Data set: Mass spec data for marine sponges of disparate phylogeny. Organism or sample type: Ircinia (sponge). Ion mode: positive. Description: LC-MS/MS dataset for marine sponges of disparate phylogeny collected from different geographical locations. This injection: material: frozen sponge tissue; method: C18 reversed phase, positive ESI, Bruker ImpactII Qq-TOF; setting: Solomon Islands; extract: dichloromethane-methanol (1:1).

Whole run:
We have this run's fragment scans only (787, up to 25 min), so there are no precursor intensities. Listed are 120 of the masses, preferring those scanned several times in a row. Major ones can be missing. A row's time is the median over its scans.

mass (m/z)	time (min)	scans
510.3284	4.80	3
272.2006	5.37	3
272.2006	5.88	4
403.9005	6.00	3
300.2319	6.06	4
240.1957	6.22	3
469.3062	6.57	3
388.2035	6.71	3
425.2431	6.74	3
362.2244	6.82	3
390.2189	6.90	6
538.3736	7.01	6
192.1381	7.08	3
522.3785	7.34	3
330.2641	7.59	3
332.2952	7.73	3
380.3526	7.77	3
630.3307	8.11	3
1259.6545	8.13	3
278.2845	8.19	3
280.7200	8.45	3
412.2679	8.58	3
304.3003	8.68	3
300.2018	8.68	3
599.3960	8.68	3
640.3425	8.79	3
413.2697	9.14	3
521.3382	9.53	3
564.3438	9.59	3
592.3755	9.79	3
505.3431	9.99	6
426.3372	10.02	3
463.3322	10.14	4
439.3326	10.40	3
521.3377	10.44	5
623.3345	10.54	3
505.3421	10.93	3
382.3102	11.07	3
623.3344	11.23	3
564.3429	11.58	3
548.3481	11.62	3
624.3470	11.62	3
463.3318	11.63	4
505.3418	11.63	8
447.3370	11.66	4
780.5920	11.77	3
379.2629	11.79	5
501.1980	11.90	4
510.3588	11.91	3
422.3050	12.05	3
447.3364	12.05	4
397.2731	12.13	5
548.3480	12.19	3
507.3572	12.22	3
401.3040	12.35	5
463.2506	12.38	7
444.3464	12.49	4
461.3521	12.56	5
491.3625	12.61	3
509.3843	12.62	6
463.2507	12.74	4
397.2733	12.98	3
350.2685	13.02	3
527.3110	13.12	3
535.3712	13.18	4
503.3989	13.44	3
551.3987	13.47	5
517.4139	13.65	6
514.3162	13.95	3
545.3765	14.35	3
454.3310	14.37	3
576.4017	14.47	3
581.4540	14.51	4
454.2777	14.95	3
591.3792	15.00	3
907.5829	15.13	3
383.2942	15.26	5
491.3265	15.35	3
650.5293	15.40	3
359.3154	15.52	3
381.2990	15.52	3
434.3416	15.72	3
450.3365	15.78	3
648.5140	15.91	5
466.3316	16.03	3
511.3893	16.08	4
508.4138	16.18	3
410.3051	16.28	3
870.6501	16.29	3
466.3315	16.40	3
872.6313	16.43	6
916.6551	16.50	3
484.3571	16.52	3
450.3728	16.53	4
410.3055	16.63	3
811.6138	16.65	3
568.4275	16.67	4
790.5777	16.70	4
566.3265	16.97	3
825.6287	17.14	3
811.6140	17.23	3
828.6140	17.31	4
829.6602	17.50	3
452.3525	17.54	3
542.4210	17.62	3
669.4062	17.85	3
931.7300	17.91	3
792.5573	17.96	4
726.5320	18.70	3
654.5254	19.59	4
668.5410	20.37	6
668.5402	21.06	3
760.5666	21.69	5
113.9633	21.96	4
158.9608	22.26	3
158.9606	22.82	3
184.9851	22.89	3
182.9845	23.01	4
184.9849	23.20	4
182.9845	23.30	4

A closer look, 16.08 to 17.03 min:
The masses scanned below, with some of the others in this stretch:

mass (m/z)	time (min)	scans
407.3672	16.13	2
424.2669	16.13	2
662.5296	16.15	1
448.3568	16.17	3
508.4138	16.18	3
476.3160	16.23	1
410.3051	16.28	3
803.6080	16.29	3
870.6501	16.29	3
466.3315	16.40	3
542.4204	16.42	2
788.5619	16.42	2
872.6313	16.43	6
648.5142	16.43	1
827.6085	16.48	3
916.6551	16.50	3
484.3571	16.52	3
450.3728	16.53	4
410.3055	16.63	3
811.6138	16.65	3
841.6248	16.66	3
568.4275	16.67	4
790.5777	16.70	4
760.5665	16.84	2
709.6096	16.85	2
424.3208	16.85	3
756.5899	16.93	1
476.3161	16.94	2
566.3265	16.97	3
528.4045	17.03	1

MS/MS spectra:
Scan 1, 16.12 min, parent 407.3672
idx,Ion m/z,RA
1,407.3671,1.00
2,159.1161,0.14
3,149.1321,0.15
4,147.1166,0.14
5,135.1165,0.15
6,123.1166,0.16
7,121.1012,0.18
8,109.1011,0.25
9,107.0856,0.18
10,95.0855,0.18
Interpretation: The ion is C30H47+. Estimated probability 0.97.
Peak assignments:
  407.3671: precursor
  159.1161: C12H15+
  149.1321: C11H17+
  147.1166: C11H15+
  135.1165: C10H15+
  123.1166: C9H15+
  121.1012: C9H13+
  109.1011: C8H13+
  107.0856: C8H11+
  95.0855: C7H11+

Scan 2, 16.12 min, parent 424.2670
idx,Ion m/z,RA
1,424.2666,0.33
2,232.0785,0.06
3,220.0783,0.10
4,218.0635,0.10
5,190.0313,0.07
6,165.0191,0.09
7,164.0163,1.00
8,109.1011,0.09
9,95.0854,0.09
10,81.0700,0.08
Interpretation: C27H38NOS+; most likely C27H37NOS as [M+H]+. No structure assigned. Estimated probability 0.84.
Peak assignments:
  424.2666: precursor
  232.0785: C13H14NOS+ loss of C14H24
  220.0783: C12H14NOS+
  218.0635: C12H12NOS+
  190.0313: C10H8NOS+
  164.0163: C8H6NOS+
  109.1011: C8H13+
  95.0854: C7H11+
  81.0700: C6H9+

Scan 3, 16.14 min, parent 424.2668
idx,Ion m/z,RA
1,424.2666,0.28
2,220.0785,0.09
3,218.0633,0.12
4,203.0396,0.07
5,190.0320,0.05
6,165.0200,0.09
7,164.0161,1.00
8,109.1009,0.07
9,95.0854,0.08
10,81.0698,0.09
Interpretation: C27H38NOS+; most likely C27H37NOS as [M+H]+. No structure assigned. Estimated probability 0.84. Class: Prenol lipids.
Peak assignments:
  424.2666: precursor
  220.0785: C12H14NOS+
  218.0633: C12H12NOS+
  190.0320: C10H8NOS+
  164.0161: C8H6NOS+
  109.1009: C8H13+
  95.0854: C7H11+
  81.0698: C6H9+

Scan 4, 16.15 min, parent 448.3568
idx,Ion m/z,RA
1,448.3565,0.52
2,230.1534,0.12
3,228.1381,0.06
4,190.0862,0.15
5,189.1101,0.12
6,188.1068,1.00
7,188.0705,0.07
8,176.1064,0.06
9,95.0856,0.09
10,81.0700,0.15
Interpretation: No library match. Formula: undetermined. Small ions: 95.0856 C7H11+, 81.0700 C6H9+.

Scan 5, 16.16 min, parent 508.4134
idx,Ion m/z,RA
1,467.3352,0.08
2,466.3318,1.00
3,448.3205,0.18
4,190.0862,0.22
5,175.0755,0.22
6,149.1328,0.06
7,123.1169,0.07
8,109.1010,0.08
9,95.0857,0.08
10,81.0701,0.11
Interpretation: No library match. Formula: undetermined. Small ions: 149.1328 C11H17+, 123.1169 C9H15+, 109.1010 C8H13+, 95.0857 C7H11+, 81.0701 C6H9+.

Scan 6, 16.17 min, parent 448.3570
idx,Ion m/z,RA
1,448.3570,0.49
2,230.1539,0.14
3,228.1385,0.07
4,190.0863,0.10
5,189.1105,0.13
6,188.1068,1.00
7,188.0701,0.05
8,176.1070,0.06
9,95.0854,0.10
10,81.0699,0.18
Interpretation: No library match. Formula: undetermined. Small ions: 95.0854 C7H11+, 81.0699 C6H9+.

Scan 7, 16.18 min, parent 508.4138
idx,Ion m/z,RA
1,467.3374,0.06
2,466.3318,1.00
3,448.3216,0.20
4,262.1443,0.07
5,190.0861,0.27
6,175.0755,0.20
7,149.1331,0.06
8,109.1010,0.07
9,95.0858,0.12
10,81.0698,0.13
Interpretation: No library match. Formula: undetermined. Small ions: 149.1331 C11H17+, 109.1010 C8H13+, 95.0858 C7H11+, 81.0698 C6H9+.

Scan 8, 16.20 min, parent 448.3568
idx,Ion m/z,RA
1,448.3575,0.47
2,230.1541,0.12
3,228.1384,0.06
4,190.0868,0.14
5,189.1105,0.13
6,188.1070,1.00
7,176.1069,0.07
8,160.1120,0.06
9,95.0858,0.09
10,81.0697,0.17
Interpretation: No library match. Formula: undetermined. Small ions: 160.1120 C11H14N+, 95.0858 C7H11+, 81.0697 C6H9+.

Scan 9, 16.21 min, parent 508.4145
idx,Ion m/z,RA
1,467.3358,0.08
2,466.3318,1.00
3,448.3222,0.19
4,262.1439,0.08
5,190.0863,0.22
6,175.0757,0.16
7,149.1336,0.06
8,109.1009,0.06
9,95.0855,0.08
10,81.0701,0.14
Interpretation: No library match. Formula: undetermined. Small ions: 149.1336 C11H17+, 109.1009 C8H13+, 95.0855 C7H11+, 81.0701 C6H9+.

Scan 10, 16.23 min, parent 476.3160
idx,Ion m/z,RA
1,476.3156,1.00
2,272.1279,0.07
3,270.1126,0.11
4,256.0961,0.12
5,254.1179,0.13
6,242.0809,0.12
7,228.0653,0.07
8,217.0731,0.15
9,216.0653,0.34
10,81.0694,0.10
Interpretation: C31H42NO3+; most likely C31H41NO3 as [M+H]+. No structure assigned. Estimated probability 0.93.
Peak assignments:
  476.3156: precursor
  272.1279: C16H18NO3+
  270.1126: C16H16NO3+
  256.0961: C15H14NO3+
  254.1179: C16H16NO2+
  242.0809: C14H12NO3+
  228.0653: C13H10NO3+
  216.0653: C12H10NO3+
  81.0694: C6H9+

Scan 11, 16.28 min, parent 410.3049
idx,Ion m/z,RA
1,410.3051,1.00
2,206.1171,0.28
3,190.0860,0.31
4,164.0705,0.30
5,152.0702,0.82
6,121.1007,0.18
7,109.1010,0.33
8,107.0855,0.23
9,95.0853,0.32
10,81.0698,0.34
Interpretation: C27H40NO2+; most likely C27H39NO2 as [M+H]+. No structure assigned. Estimated probability 0.91. Class: Prenol lipids.
Peak assignments:
  410.3051: precursor
  206.1171: C12H16NO2+
  190.0860: C11H12NO2+
  164.0705: C9H10NO2+
  152.0702: C8H10NO2+
  121.1007: C9H13+
  109.1010: C8H13+
  107.0855: C8H11+
  95.0853: C7H11+
  81.0698: C6H9+

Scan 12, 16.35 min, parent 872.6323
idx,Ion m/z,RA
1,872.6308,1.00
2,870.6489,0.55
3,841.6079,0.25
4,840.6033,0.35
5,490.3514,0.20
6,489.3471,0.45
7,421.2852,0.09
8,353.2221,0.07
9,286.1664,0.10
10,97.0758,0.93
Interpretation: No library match. Formula: undetermined. Mass differences fit CH4O to 840.6033. Small ions: 97.0758 C5H9N2+.

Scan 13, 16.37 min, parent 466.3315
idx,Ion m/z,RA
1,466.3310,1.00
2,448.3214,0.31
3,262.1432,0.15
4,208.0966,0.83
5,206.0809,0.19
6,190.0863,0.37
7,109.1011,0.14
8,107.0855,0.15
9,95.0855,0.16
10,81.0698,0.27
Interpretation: Tentative composition C30H44NO3+. Estimated probability 0.81.
Peak assignments:
  466.3310: precursor
  448.3214: C30H42NO2+ loss of H2O
  262.1432: C15H20NO3+
  208.0966: C11H14NO3+
  206.0809: C11H12NO3+
  190.0863: C11H12NO2+
  109.1011: C8H13+
  107.0855: C8H11+
  95.0855: C7H11+
  81.0698: C6H9+

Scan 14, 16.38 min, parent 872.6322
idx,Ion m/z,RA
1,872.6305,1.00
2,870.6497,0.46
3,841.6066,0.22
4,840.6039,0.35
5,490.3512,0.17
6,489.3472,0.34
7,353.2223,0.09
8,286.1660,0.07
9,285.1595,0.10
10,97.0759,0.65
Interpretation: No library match. Formula: undetermined. Mass differences fit CH4O to 840.6039. Small ions: 97.0759 C5H9N2+.

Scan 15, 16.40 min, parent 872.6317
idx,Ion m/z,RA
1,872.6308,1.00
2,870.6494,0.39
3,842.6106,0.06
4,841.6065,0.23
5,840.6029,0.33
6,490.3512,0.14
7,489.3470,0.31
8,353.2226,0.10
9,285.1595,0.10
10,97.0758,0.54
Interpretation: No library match. Formula: undetermined. Mass differences fit CH4O to 840.6029. Small ions: 97.0758 C5H9N2+.

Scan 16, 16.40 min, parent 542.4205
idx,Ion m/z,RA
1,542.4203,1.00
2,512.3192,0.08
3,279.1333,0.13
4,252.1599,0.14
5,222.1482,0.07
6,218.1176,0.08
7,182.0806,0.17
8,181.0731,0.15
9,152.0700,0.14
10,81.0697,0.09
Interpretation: Tentative composition C34H56NO4+. Estimated probability 0.51.
Peak assignments:
  542.4203: precursor
  252.1599: C14H22NO3+
  222.1482: C13H20NO2+
  218.1176: C13H16NO2+
  182.0806: C9H12NO3+
  152.0700: C8H10NO2+
  81.0697: C6H9+

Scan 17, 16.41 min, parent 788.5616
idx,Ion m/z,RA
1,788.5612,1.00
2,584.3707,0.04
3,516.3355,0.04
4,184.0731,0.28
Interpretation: Tentative composition C44H80NNaO7P+. Another ion of the same compound would help confirm this. Estimated probability 0.75.

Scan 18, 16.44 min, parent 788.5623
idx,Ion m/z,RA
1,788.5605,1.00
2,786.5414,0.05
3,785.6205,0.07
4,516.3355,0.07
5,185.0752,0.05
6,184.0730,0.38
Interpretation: [M+H]+ of PC O-38:8, C46H78NO7P (rule-based lipid annotation).
Peak assignments:
  788.5605: precursor
  184.0730: C5H15NO4P+

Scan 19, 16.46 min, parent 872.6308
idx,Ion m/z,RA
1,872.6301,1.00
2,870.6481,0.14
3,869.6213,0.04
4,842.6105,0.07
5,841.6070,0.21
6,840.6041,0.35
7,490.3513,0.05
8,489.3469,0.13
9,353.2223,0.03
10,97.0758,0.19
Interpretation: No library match. Formula: undetermined. Mass differences fit CH4O to 840.6041. Small ions: 97.0758 C5H9N2+.

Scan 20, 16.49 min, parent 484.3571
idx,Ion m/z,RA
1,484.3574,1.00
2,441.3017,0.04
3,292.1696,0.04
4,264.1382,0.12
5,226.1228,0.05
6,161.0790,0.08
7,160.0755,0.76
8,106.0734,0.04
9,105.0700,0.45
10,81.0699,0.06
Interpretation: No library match. Formula: undetermined. Small ions: 105.0700 C8H9+, 81.0699 C6H9+.

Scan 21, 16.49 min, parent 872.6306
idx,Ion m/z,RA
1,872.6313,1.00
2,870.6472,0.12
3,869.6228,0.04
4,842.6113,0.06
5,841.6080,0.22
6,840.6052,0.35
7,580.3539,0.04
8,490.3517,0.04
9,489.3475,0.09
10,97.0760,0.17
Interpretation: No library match. Formula: undetermined. Mass differences fit CH4O to 840.6052. Small ions: 97.0760 C5H9N2+.

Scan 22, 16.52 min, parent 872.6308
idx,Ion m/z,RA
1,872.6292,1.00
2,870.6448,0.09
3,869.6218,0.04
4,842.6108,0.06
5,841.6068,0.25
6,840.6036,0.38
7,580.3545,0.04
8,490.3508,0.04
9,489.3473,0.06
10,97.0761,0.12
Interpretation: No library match. Formula: undetermined. Mass differences fit CH4O to 840.6036. Small ions: 97.0761 C5H9N2+.

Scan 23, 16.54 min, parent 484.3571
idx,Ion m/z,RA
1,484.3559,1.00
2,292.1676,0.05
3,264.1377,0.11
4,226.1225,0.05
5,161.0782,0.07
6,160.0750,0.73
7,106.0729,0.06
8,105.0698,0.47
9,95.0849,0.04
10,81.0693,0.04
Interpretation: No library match. Formula candidates: C34H46NO+, score 0.81. The first would be C34H45NO as [M+H]+. If C34H46NO+: assigned ions: 292.1676 C20H22NO+, 264.1377 C18H18NO+, 226.1225 C15H16NO+, 160.0750 C10H10NO+, 105.0698 C8H9+, 95.0849 C7H11+, 81.0693 C6H9+.

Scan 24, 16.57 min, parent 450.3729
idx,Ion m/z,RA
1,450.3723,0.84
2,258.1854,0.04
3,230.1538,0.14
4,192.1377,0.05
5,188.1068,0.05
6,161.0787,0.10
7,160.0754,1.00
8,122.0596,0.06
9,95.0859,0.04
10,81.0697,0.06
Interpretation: Tentative composition C31H48NO+. Estimated probability 0.51.
Peak assignments:
  450.3723: precursor
  230.1538: C15H20NO+
  192.1377: C12H18NO+
  188.1068: C12H14NO+
  160.0754: C10H10NO+
  122.0596: C7H8NO+
  81.0697: C6H9+

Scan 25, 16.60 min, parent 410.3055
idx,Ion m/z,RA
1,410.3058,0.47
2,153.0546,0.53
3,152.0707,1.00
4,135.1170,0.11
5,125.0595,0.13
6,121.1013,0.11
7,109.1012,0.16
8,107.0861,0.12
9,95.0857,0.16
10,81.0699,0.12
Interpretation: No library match. Formula: undetermined. Small ions: 135.1170 C10H15+, 121.1013 C9H13+, 109.1012 C8H13+, 107.0861 C8H11+, 95.0857 C7H11+, 81.0699 C6H9+.

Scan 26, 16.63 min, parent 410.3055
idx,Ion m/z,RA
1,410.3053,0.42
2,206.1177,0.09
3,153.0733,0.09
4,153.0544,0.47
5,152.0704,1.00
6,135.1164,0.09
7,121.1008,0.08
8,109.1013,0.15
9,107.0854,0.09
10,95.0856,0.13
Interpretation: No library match. Formula: undetermined. Small ions: 135.1164 C10H15+, 121.1008 C9H13+, 109.1013 C8H13+, 107.0854 C8H11+, 95.0856 C7H11+.

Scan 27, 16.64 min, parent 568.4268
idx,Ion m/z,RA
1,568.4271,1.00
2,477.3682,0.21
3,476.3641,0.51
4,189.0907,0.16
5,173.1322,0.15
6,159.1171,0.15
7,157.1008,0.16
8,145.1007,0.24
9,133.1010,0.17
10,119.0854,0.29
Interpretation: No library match. Formula candidates: C36H59NO2P+, score 0.09. Small ions: 173.1322 C13H17+, 159.1171 C12H15+, 157.1008 C12H13+, 145.1007 C11H13+, 133.1010 C10H13+, 119.0854 C9H11+.

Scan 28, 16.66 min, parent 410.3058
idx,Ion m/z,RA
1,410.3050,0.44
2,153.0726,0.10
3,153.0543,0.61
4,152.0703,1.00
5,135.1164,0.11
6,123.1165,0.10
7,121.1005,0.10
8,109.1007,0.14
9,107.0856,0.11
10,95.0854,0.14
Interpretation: Tentative composition C27H40NO2+. Another ion of the same compound would help confirm this. Estimated probability 0.52.
Peak assignments:
  410.3050: precursor
  152.0703: C8H10NO2+
  135.1164: C10H15+
  123.1165: C9H15+
  121.1005: C9H13+
  109.1007: C8H13+
  107.0856: C8H11+
  95.0854: C7H11+

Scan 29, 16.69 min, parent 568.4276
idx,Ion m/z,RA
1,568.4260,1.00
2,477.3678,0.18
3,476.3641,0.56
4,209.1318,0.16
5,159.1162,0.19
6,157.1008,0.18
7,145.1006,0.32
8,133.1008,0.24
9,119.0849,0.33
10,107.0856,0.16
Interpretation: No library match. Formula: undetermined. Small ions: 159.1162 C12H15+, 157.1008 C12H13+, 145.1006 C11H13+, 133.1008 C10H13+, 119.0849 C9H11+, 107.0856 C8H11+.

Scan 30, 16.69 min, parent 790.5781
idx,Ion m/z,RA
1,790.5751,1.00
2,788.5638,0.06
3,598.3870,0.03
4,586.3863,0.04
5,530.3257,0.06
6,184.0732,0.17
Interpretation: Tentative composition C44H82NNaO7P+. Another ion of the same compound would help confirm this. Estimated probability 0.60.
Peak assignments:
  790.5751: precursor
  530.3257: C27H49NO7P+

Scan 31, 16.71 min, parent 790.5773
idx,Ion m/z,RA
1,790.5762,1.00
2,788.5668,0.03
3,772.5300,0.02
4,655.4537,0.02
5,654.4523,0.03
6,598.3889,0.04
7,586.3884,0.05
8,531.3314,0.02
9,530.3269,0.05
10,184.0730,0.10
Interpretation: Tentative composition C44H82NNaO7P+. Another ion of the same compound would help confirm this. Estimated probability 0.75.
Peak assignments:
  790.5762: precursor
  654.4523: C36H65NO7P+ loss of C8H17Na
  598.3889: C32H57NO7P+ loss of C12H25Na
  586.3884: C31H57NO7P+
  530.3269: C27H49NO7P+

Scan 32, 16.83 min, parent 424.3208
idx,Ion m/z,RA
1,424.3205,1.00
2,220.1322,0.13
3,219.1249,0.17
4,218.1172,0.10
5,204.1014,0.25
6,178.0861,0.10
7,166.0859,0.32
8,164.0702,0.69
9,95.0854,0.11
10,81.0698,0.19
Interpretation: C28H42NO2+; most likely C28H41NO2 as [M+H]+. No structure assigned. Estimated probability 0.76. Class: Prenol lipids.
Peak assignments:
  424.3205: precursor
  220.1322: C13H18NO2+
  218.1172: C13H16NO2+
  204.1014: C12H14NO2+
  178.0861: C10H12NO2+
  166.0859: C9H12NO2+
  164.0702: C9H10NO2+
  95.0854: C7H11+
  81.0698: C6H9+

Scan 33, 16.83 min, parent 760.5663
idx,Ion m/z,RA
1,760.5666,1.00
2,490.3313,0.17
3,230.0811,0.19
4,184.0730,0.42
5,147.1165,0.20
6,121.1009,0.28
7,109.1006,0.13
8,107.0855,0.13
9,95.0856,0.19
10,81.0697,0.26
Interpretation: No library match. Formula: undetermined. Small ions: 147.1165 C11H15+, 121.1009 C9H13+, 109.1006 C8H13+, 107.0855 C8H11+, 95.0856 C7H11+, 81.0697 C6H9+.

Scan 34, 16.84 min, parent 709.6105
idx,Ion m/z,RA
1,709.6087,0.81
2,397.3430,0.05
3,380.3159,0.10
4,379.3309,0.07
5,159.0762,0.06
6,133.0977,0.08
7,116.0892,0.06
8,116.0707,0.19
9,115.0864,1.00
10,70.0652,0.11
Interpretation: Tentative composition C42H81N2O6+. Estimated probability 0.65.
Peak assignments:
  709.6087: precursor
  397.3430: C23H45N2O3+
  380.3159: C23H42NO3+
  379.3309: C23H43N2O2+
  159.0762: C6H11N2O3+
  133.0977: C5H13N2O2+
  116.0707: C5H10NO2+
  115.0864: C5H11N2O+
  70.0652: C4H8N+
Ranked candidates for C42H80N2O6 [M+H]+:
  CCCCCCCCCCCCCCCC(CC(=O)NC(CCCN)C(=O)O)OC(=O)CC(O)CCCCCCCC1CC1CCCCCC (0.44)
  none of these (0.56)

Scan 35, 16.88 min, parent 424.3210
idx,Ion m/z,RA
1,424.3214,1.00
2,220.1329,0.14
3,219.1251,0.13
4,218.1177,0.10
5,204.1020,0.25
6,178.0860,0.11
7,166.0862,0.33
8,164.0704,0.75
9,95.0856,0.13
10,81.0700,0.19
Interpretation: C28H42NO2+; most likely C28H41NO2 as [M+H]+. No structure assigned. Estimated probability 0.76. Class: Prenol lipids.
Peak assignments:
  424.3214: precursor
  220.1329: C13H18NO2+
  218.1177: C13H16NO2+
  204.1020: C12H14NO2+
  178.0860: C10H12NO2+
  166.0862: C9H12NO2+
  164.0704: C9H10NO2+
  95.0856: C7H11+
  81.0700: C6H9+

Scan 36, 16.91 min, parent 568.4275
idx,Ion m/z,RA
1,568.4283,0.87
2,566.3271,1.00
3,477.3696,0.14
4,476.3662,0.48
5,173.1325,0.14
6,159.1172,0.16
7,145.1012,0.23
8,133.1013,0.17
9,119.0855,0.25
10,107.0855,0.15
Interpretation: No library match. Formula: undetermined. Small ions: 173.1325 C13H17+, 159.1172 C12H15+, 145.1012 C11H13+, 133.1013 C10H13+, 119.0855 C9H11+, 107.0855 C8H11+.

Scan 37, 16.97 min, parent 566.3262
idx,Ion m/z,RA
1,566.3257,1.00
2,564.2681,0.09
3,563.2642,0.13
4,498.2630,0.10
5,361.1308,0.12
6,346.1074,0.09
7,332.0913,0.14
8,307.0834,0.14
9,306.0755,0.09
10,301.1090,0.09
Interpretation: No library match. Formula: undetermined. Mass differences fit C5H8 to 498.2630.

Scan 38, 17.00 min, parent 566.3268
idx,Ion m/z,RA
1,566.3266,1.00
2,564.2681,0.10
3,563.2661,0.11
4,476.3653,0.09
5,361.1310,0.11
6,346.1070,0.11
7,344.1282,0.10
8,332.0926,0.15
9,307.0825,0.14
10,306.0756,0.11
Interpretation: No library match. Formula: undetermined.

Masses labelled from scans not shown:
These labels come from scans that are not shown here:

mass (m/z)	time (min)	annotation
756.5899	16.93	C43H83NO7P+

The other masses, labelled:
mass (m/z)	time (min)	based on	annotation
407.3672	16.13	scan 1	C30H47+
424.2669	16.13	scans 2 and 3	probably C27H37NOS [M+H]+
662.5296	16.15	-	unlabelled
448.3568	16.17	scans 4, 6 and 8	unlabelled
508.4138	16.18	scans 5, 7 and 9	unlabelled
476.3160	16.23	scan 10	probably C31H41NO3 [M+H]+
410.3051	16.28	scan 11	probably C27H39NO2 [M+H]+
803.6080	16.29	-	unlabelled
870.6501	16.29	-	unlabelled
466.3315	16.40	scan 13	tentatively C30H44NO3+
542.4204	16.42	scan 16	tentatively C34H56NO4+
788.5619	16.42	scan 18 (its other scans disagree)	PC O-38:8, C46H78NO7P [M+H]+
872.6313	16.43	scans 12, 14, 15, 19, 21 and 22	unlabelled
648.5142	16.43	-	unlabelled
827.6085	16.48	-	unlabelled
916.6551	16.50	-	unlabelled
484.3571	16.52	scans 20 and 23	unlabelled
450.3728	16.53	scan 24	tentatively C31H48NO+
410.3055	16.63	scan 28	tentatively C27H40NO2+
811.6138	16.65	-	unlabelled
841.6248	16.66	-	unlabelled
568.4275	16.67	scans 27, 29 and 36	unlabelled
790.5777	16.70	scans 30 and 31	tentatively C44H82NNaO7P+
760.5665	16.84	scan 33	unlabelled
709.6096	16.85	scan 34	tentatively C42H81N2O6+
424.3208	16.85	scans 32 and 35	probably C28H41NO2 [M+H]+
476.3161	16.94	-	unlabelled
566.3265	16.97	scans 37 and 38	unlabelled
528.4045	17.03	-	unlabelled